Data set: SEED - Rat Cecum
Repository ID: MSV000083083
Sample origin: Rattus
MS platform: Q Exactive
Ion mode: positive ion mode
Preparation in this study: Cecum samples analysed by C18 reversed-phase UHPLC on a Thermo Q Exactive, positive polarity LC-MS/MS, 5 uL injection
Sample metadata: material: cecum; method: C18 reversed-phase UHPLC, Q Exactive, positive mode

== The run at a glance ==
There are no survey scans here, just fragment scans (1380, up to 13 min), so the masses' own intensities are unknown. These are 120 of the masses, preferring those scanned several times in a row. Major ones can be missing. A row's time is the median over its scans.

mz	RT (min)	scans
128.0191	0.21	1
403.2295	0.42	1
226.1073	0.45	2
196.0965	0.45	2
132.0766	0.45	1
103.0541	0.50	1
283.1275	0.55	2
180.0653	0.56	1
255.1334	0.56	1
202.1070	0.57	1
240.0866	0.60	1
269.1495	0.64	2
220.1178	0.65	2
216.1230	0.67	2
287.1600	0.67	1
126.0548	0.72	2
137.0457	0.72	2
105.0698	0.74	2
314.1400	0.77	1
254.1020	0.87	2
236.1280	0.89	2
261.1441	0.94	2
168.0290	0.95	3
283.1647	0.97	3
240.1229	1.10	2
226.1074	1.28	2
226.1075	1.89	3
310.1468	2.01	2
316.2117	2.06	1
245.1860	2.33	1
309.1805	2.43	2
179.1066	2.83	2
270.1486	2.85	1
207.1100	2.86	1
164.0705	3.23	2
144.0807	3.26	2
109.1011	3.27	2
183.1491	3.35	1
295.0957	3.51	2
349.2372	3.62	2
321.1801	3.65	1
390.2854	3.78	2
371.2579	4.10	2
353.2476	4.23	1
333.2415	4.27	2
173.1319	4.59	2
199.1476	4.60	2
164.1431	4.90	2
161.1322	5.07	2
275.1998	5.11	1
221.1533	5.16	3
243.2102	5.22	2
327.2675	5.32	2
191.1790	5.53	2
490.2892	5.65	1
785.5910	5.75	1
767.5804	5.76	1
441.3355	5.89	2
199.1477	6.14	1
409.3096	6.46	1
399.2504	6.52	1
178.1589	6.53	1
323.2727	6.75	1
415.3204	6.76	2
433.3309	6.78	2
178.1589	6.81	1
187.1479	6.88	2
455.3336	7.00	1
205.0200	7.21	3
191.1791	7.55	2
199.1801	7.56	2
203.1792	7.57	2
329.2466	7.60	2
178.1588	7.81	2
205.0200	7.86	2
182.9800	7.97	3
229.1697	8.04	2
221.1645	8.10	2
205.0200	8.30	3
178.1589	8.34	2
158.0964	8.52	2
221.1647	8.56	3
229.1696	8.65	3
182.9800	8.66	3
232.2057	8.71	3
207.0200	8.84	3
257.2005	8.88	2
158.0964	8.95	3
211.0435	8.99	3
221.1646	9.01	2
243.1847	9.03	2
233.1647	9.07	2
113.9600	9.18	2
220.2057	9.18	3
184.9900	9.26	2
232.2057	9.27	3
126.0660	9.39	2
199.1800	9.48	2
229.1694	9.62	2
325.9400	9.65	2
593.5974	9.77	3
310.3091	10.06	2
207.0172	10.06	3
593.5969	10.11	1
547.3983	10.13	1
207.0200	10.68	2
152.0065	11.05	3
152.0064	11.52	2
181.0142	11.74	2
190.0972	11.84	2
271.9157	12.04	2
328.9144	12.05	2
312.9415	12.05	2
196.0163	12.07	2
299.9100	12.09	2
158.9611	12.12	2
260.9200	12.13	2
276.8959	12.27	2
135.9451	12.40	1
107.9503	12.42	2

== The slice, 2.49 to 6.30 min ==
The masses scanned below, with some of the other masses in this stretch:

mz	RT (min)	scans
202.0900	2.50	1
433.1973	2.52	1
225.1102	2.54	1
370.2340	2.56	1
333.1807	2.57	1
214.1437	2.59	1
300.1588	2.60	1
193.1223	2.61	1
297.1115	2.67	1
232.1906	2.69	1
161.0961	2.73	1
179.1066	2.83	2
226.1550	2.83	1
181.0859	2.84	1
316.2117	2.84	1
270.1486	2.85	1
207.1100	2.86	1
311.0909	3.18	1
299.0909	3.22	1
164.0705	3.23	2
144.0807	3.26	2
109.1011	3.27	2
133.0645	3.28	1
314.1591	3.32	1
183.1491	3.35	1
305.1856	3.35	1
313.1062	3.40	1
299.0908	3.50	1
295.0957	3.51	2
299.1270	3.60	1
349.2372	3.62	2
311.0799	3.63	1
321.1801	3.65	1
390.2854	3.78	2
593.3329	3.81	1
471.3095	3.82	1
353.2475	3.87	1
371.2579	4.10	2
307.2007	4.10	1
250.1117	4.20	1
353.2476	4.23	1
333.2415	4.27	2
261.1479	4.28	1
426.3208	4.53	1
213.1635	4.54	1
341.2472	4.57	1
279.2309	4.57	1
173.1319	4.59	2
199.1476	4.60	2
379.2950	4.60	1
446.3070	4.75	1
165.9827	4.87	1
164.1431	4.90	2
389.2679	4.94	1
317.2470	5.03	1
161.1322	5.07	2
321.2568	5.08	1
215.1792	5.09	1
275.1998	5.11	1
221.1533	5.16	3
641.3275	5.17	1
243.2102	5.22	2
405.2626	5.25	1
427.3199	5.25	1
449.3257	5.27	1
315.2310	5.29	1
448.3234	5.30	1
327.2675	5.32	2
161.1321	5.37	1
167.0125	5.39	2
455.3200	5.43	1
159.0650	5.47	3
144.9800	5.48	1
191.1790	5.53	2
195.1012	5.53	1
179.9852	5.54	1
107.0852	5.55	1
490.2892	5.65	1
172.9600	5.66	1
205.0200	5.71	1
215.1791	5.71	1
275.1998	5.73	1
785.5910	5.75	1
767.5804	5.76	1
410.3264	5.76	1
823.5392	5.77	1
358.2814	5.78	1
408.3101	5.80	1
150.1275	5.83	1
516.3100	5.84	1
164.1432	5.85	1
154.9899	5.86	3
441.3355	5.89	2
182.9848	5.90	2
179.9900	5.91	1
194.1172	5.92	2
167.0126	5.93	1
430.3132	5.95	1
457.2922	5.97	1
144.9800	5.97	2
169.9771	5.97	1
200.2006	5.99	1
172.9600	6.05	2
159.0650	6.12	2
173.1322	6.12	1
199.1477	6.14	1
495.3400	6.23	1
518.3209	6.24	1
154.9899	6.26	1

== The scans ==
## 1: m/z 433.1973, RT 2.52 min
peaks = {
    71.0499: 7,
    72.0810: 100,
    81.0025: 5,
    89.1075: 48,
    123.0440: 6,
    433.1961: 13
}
Small ions: 123.0440 C7H7O2+, 89.1075 C4H13N2+, 72.0810 C4H10N+. No formula scored well. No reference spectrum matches.

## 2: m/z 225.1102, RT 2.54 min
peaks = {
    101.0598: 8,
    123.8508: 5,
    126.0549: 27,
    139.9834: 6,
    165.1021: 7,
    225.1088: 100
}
Small ions: 165.1021 C9H13N2O+, 101.0598 C5H9O2+. No formula scored well. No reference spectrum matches.

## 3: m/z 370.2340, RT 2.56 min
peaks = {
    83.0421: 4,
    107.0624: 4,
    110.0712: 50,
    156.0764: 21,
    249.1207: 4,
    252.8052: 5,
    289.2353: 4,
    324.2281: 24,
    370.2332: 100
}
Best ion formula, uncertain: C18H32N3O5+. Estimated probability 0.84. Class: Carboxylic acids and derivatives.
Assigned peaks: 370.2332 C18H32N3O5+ precursor | 324.2281 C17H30N3O3+ | 156.0764 C6H10N3O2+ | 110.0712 C5H8N3+

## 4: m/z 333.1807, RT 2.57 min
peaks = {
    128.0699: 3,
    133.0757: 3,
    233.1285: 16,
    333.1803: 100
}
C18H25N2O4+; most likely C18H24N2O4 as [M+H]+. No structure assigned. This scan alone may not settle the call. Estimated probability 0.72.
Assigned peaks: 333.1803 C18H25N2O4+ precursor | 233.1285 C13H17N2O2+ | 133.0757 C8H9N2+ | 128.0699 C6H10NO2+

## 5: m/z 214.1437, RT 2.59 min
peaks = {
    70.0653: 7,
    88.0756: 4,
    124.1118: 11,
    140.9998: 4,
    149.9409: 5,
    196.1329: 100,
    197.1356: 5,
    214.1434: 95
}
Composition C11H20NO3+; not identified further. Estimated probability 0.99.
Assigned peaks: 214.1434 C11H20NO3+ precursor | 196.1329 C11H18NO2+ | 124.1118 C8H14N+ | 88.0756 C4H10NO+ | 70.0653 C4H8N+

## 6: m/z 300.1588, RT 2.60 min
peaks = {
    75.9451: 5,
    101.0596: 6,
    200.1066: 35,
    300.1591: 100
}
C18H22NO3+; most likely C18H21NO3 as [M+H]+. No structure assigned. Estimated probability 0.76.
Structure candidates for C18H21NO3 [M+H]+, most likely first: Cc1cc(-c2ccc(OC3CC(O)C(O)C3)c(C)c2)ccn1, p=0.12 | Cc1cncc(-c2ccc(OC3CC(O)C(O)C3)c(C)c2)c1, p=0.05 | other, p=0.83
Assigned peaks: 300.1591 C18H22NO3+ precursor | 200.1066 C13H14NO+ | 101.0596 C5H9O2+

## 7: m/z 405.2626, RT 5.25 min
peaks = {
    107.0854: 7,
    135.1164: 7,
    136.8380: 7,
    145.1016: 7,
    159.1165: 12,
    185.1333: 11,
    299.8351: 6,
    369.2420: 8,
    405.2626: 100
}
Best ion formula, uncertain: C24H37O5+. Estimated probability 0.88.
Structure candidates for C24H36O5 [M+H]+, most likely first: CC1(O)CCC2(C)C(CCC3C2CC(O)C2(C)C(C4=CC(=O)OC4)CCC32O)C1, p=0.17 | CCC(C)(C)C(=O)OC1CCC=C2C=CC(C)C(CCC3CC(O)CC(=O)O3)C21, p=0.13 | C=C1C=C(C2CCC3(O)C4CCC5(O)CC(O)CC(CO)C5C4CCC23C)CO1, p=0.07 | other, p=0.63
Assigned peaks: 405.2626 C24H37O5+ precursor | 369.2420 C24H33O3+ | 159.1165 C12H15+ | 145.1016 C11H13+ | 135.1164 C10H15+ | 107.0854 C8H11+

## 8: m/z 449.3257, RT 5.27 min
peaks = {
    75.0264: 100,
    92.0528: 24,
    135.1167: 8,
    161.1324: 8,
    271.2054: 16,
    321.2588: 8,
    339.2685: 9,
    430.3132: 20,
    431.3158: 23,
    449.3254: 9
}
Best ion formula, uncertain: C27H45O5+. This ion alone may not settle the call. Some main peaks are unassigned, so the spectrum may be mixed.

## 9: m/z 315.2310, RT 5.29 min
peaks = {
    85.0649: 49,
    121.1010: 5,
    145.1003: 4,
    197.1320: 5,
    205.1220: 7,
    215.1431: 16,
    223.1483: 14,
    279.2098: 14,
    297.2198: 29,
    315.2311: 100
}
Composition C21H31O2+; not identified further. Estimated probability 1.00. Class: Steroids and steroid derivatives.
Assigned peaks: 315.2311 C21H31O2+ precursor | 279.2098 C21H27+ | 215.1431 C15H19O+ | 205.1220 C13H17O2+ | 197.1320 C15H17+ | 145.1003 C11H13+ | 121.1010 C9H13+ | 85.0649 C5H9O+

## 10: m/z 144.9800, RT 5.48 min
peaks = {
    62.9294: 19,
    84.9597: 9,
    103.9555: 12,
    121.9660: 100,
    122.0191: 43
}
Reads as inorganic or metal-containing ion. Estimated probability 0.80.

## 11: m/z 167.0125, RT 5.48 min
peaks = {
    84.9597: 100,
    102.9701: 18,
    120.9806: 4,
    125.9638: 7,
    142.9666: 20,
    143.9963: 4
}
Reads as inorganic or metal-containing ion. Estimated probability 0.80.

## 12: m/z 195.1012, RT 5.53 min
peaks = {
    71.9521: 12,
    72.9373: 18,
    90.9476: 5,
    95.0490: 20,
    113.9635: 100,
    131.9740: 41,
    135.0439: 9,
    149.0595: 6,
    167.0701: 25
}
C11H15O3+; most likely C11H14O3 as [M+H]+. No structure assigned. Some main peaks are unassigned, so the spectrum may be mixed.

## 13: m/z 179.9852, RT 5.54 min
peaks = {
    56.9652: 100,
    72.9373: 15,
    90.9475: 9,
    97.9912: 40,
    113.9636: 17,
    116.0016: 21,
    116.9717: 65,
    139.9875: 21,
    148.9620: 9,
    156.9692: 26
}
Reads as inorganic or metal-containing ion. Estimated probability 0.80.

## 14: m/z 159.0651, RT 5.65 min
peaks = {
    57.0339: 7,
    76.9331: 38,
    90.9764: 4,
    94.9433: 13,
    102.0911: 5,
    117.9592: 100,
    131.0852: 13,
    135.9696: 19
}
Reads as inorganic or metal-containing ion. Estimated probability 0.80.

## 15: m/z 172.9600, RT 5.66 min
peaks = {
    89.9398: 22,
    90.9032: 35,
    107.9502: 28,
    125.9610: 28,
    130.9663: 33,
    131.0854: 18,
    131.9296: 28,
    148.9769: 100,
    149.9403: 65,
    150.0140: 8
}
Reads as inorganic or metal-containing ion. Estimated probability 0.80.

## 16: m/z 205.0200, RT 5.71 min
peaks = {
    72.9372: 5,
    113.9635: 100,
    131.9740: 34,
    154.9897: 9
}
Reads as inorganic or metal-containing ion. Estimated probability 0.80.

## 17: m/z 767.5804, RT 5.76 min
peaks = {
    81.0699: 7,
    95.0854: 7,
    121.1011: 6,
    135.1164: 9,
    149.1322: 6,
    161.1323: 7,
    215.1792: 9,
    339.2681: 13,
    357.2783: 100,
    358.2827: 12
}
Tentatively CC(CCC(=O)OC1CCC2(C)C(CCC3C2CC(O)C2(C)C(C(C)CCC(=O)O)CCC32)C1)C1CCC2C3CCC4CC(O)CCC4(C)C3CC(O)C12C or a related isomer (C48H78O7, [M+H]+). Estimated probability 0.51. Class: Steroids and steroid derivatives.
Assigned peaks: 357.2783 C24H37O2+ | 339.2681 C24H35O+ | 215.1792 C16H23+ | 161.1323 C12H17+ | 149.1322 C11H17+ | 135.1164 C10H15+ | 121.1011 C9H13+ | 95.0854 C7H11+ | 81.0699 C6H9+

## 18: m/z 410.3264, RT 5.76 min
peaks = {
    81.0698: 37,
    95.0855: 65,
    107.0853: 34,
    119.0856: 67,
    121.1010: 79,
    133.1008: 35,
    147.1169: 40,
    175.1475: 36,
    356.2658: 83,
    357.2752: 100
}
C24H44NO4+; most likely C24H40O4 as [M+NH4]+. No structure assigned. Estimated probability 0.82.
Structure candidates for C24H40O4 [M+NH4]+, most likely first: CC(CCC(=O)O)C1CCC2C3CCC4CC(O)CCC4(C)C3C(O)CC12C, p=0.06 | Hyodeoxycholic acid, CC(CCC(=O)O)C1CCC2C3CC(O)C4CC(O)CCC4(C)C3CCC12C, p=0.05 | CC(CCC(=O)O)C1CC(O)C2C3CCC4CC(O)CCC4(C)C3CCC12C, p=0.04 | Deoxycholic acid, CC(CCC(=O)O)C1CCC2C3CCC4CC(O)CCC4(C)C3CC(O)C12C, p=0.03 | other, p=0.82
Assigned peaks: 175.1475 C13H19+ | 147.1169 C11H15+ | 133.1008 C10H13+ | 121.1010 C9H13+ | 119.0856 C9H11+ | 107.0853 C8H11+ | 95.0855 C7H11+ | 81.0698 C6H9+

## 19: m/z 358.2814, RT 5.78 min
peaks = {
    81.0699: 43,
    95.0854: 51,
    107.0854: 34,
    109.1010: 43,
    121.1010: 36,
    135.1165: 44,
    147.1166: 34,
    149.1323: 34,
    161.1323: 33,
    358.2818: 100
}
Small ions: 161.1323 C12H17+, 149.1323 C11H17+, 147.1166 C11H15+, 135.1165 C10H15+, 121.1010 C9H13+, 109.1010 C8H13+, 107.0854 C8H11+, 95.0854 C7H11+, 81.0699 C6H9+. No formula scored well. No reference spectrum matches.

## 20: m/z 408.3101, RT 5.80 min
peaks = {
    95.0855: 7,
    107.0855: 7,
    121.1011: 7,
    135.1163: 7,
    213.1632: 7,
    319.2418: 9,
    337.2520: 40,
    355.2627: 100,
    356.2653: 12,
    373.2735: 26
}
Tentatively 7alpha-hydroxy-3-oxo-5beta-cholan-24-oate, CC(CCC(=O)O)C1CCC2C3C(O)CC4CC(=O)CCC4(C)C3CCC12C or a related isomer (C24H38O4, [M+NH4]+). Estimated probability 0.68. Class: Steroids and steroid derivatives.
Assigned peaks: 373.2735 C24H37O3+ | 355.2627 C24H35O2+ | 337.2520 C24H33O+ | 319.2418 C24H31+ | 213.1632 C16H21+ | 135.1163 C10H15+ | 121.1011 C9H13+ | 107.0855 C8H11+ | 95.0855 C7H11+

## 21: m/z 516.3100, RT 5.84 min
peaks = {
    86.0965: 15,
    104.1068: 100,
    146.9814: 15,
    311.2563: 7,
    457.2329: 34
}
Small ions: 104.1068 C5H14NO+, 86.0965 C5H12N+. Often a marker: 104.1068 (choline); isomers are possible. No formula scored well. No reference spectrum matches.

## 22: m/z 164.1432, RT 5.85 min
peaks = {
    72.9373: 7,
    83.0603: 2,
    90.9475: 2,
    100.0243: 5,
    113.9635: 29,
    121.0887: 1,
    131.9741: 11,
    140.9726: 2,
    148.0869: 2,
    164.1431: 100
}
Reads as inorganic or metal-containing ion. This scan alone may not settle the call. Estimated probability 0.78.

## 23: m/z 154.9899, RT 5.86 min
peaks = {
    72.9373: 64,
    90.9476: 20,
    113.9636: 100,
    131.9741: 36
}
Reads as inorganic or metal-containing ion. Estimated probability 0.80.

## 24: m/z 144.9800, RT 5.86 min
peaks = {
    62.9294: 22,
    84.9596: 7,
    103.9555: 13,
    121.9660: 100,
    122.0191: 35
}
Reads as inorganic or metal-containing ion. Estimated probability 0.80.

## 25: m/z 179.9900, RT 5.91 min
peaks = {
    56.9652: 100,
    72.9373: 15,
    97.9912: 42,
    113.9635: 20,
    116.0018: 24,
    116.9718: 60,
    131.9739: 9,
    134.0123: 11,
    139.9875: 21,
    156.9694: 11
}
Reads as inorganic or metal-containing ion. Estimated probability 0.80.

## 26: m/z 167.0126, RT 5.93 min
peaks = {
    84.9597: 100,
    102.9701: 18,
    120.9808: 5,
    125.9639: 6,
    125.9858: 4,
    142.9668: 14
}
Reads as inorganic or metal-containing ion. Estimated probability 0.80.

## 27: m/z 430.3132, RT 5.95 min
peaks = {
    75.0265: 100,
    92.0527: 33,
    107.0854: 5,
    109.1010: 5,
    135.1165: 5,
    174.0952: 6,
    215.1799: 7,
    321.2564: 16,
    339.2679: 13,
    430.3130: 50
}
C27H44NOS+; most likely C27H47NO3S as [M+H-2H2O]+. No structure assigned. Estimated probability 0.79.
Structure candidates for C27H47NO3S [M+H-2H2O]+, most likely first: CSCCNC(=O)CCC(C)C1CCC2C3C(O)CC4CC(O)CCC4(C)C3CCC12C, p=0.24 | CSCCNC(=O)CCC(C)C1CCC2C3CC(O)C4CC(O)CCC4(C)C3CCC12C (in silico), p=0.11 | CSCCNC(=O)CCC(C)C1CCC2C3CCC4CC(O)CCC4(C)C3CC(O)C12C, p=0.04 | other, p=0.61
Assigned peaks: 430.3130 C27H44NOS+ precursor | 339.2679 C24H35O+ | 321.2564 C24H33+ | 215.1799 C16H23+ | 174.0952 C8H16NOS+ | 135.1165 C10H15+ | 109.1010 C8H13+ | 107.0854 C8H11+ | 92.0527 C3H10NS+ | 75.0265 C3H7S+

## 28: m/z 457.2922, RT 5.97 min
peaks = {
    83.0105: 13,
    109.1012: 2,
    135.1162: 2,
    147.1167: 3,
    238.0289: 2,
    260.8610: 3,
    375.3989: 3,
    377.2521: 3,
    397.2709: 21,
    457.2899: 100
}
Best ion formula, uncertain: C26H42NaO5+. Estimated probability 0.82.
Structure candidates for C26H42O5 [M+Na]+, most likely first: CC(=O)OC1CCC2(C)C3CCC4(C)C(CCC4(O)C(C)OC(C)=O)C3CCC2(C)C1, p=0.26 | CCC(=O)CCC1(C)C(=O)C(O)CC2C3(C)CCC(OC(C)=O)C(C)(C)C3CCC21C, p=0.08 | CC(=O)OC(C)OCC1(O)CCC2(C)C(CCC3C2CCC2(C)C(C(C)=O)CCC32)C1, p=0.03 | other, p=0.63
Assigned peaks: 457.2899 C26H42NaO5+ precursor | 397.2709 C24H38NaO3+ | 147.1167 C11H15+ | 135.1162 C10H15+ | 109.1012 C8H13+ | 83.0105 C2H4NaO2+

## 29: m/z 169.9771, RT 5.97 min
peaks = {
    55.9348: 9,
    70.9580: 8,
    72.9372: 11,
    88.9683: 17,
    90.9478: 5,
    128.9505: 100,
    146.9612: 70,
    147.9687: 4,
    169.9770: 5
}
Reads as inorganic or metal-containing ion. Estimated probability 0.80.

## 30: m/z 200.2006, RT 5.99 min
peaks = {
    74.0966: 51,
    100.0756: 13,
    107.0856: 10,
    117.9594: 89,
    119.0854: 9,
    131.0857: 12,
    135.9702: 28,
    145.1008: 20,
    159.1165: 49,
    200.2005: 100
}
C12H26NO+; most likely C12H25NO as [M+H]+. No structure assigned.

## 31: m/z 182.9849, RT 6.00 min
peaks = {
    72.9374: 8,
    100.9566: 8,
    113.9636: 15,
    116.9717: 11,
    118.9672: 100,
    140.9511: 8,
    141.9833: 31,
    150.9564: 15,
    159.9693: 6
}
Reads as inorganic or metal-containing ion. Estimated probability 0.80.

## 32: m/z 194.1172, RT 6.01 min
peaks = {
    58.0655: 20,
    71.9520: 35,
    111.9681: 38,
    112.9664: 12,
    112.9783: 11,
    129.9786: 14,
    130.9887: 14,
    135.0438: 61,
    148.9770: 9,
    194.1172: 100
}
C11H16NO2+; most likely C11H16NO2 as [M]+. No structure assigned.

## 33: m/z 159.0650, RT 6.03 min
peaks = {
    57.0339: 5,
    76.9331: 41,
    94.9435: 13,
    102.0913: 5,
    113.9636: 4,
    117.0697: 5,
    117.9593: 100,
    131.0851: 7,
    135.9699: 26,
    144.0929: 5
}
Reads as inorganic or metal-containing ion. Estimated probability 0.80.

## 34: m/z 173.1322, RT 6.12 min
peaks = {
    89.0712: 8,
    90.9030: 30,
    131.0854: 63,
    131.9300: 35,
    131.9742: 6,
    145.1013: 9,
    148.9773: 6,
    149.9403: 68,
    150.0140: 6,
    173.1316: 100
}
Composition C13H17+; not identified further. This scan alone may not settle the call.

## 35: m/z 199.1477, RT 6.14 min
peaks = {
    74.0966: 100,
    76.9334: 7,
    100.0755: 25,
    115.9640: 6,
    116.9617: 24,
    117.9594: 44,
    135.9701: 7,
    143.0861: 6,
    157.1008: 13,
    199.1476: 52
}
Composition C15H19+; not identified further. This scan alone may not settle the call. Some main peaks are unassigned, so the spectrum may be mixed.

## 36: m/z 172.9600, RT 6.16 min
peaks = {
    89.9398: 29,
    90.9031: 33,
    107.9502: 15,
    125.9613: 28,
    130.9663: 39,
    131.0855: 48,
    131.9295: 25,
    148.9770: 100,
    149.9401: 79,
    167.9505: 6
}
Reads as inorganic or metal-containing ion. Estimated probability 0.80.

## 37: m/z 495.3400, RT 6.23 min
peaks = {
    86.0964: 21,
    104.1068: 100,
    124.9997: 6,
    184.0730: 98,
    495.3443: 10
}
Small ions: 104.1068 C5H14NO+, 86.0964 C5H12N+. Often a marker: 104.1068 (choline); isomers are possible. No formula scored well. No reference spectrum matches.

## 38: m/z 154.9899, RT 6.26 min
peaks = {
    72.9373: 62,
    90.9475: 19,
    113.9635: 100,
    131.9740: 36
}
Reads as inorganic or metal-containing ion. Estimated probability 0.80.

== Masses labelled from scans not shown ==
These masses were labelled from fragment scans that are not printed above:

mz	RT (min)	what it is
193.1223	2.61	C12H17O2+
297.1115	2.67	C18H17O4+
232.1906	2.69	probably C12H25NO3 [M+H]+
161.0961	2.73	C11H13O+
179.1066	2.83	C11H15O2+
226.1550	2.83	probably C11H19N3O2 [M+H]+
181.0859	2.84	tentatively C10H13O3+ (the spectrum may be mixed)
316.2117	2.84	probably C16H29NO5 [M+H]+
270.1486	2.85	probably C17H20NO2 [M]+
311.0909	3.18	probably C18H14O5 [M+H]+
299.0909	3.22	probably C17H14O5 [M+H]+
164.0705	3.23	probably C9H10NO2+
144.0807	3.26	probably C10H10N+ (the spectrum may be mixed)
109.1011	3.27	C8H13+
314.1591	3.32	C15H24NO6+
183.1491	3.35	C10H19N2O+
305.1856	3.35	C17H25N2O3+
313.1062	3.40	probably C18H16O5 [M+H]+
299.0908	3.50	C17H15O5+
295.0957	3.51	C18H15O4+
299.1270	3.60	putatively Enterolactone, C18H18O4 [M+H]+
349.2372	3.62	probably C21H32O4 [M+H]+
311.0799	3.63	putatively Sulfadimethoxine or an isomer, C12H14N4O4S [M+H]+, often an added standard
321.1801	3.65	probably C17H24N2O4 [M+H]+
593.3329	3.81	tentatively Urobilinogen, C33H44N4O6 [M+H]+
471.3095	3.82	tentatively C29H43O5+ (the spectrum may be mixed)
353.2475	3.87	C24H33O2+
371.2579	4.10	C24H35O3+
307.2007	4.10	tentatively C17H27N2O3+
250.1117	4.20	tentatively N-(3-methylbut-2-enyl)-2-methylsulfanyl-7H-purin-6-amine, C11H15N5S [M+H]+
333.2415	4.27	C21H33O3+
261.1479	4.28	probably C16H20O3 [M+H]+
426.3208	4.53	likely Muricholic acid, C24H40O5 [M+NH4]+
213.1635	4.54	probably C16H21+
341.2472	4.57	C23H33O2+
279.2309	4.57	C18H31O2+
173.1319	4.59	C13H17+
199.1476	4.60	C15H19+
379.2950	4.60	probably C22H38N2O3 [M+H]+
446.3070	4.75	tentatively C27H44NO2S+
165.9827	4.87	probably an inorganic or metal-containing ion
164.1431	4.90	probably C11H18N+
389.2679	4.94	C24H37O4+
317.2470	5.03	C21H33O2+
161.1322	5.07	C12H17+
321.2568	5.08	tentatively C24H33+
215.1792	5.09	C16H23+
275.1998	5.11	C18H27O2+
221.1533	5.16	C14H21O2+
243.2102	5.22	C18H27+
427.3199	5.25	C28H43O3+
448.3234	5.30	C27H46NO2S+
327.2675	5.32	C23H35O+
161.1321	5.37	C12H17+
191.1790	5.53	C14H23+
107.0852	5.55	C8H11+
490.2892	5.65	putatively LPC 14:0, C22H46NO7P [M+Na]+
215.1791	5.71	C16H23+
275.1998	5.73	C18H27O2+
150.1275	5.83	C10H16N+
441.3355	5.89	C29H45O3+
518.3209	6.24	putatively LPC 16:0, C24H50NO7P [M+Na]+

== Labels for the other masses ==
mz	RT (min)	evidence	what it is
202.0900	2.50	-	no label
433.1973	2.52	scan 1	no label
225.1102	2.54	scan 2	no label
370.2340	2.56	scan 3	tentatively C18H32N3O5+
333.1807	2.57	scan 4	probably C18H24N2O4 [M+H]+
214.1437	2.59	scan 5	C11H20NO3+
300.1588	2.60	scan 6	probably C18H21NO3 [M+H]+
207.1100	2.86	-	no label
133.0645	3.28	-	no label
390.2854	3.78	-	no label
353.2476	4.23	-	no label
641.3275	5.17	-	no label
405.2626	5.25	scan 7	tentatively C24H37O5+
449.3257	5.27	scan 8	tentatively C27H45O5+ (the spectrum may be mixed)
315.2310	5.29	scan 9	C21H31O2+
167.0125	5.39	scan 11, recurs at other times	probably an inorganic or metal-containing ion (perhaps background, or a peak's tail)
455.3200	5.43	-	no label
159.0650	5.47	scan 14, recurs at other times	probably an inorganic or metal-containing ion (perhaps background, or a peak's tail)
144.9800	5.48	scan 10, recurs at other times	probably an inorganic or metal-containing ion (perhaps background, or a peak's tail)
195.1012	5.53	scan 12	probably C11H14O3 [M+H]+ (the spectrum may be mixed)
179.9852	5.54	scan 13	probably an inorganic or metal-containing ion
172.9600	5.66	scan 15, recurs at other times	probably an inorganic or metal-containing ion (perhaps background, or a peak's tail)
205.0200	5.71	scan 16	probably an inorganic or metal-containing ion
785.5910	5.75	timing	probably [2M+H]+ of the molecule that gives 410.3264 (C24H40O4)
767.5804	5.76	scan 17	tentatively CC(CCC(=O)OC1CCC2(C)C(CCC3C2CC(O)C2(C)C(C(C)CCC(=O)O)CCC32)C1)C1CCC2C3CCC4CC(O)CCC4(C)C3CC(O)C12C or an isomer, C48H78O7 [M+H]+
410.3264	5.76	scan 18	probably C24H40O4 [M+NH4]+
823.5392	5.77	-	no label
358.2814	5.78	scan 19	no label
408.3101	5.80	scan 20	tentatively 7alpha-hydroxy-3-oxo-5beta-cholan-24-oate or an isomer, C24H38O4 [M+NH4]+
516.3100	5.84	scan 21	no label
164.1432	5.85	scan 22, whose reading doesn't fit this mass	no label
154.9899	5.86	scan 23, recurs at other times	probably an inorganic or metal-containing ion (perhaps background, or a peak's tail)
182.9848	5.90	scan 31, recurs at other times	probably an inorganic or metal-containing ion (perhaps background, or a peak's tail)
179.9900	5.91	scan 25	probably an inorganic or metal-containing ion
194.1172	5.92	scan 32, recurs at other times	probably C11H16NO2 [M]+ (perhaps background, or a peak's tail)
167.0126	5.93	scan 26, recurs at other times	probably an inorganic or metal-containing ion (perhaps background, or a peak's tail)
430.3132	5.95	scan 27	probably C27H47NO3S [M+H-2H2O]+
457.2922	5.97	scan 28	tentatively C26H42NaO5+
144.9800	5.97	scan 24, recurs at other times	probably an inorganic or metal-containing ion (perhaps background, or a peak's tail)
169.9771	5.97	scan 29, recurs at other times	probably an inorganic or metal-containing ion (perhaps background, or a peak's tail)
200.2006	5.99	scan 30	probably C12H25NO [M+H]+
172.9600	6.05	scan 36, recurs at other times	probably an inorganic or metal-containing ion (perhaps background, or a peak's tail)
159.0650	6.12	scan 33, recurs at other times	probably an inorganic or metal-containing ion (perhaps background, or a peak's tail)
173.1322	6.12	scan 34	probably C13H17+
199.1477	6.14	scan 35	probably C15H19+ (the spectrum may be mixed)
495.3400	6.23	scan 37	no label
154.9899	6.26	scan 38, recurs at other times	probably an inorganic or metal-containing ion (perhaps background, or a peak's tail)

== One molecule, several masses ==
- At 5.76 min, 2 masses probably come from one molecule, C24H40O4: 410.3264 [M+NH4]+ and 785.5910 [2M+H]+.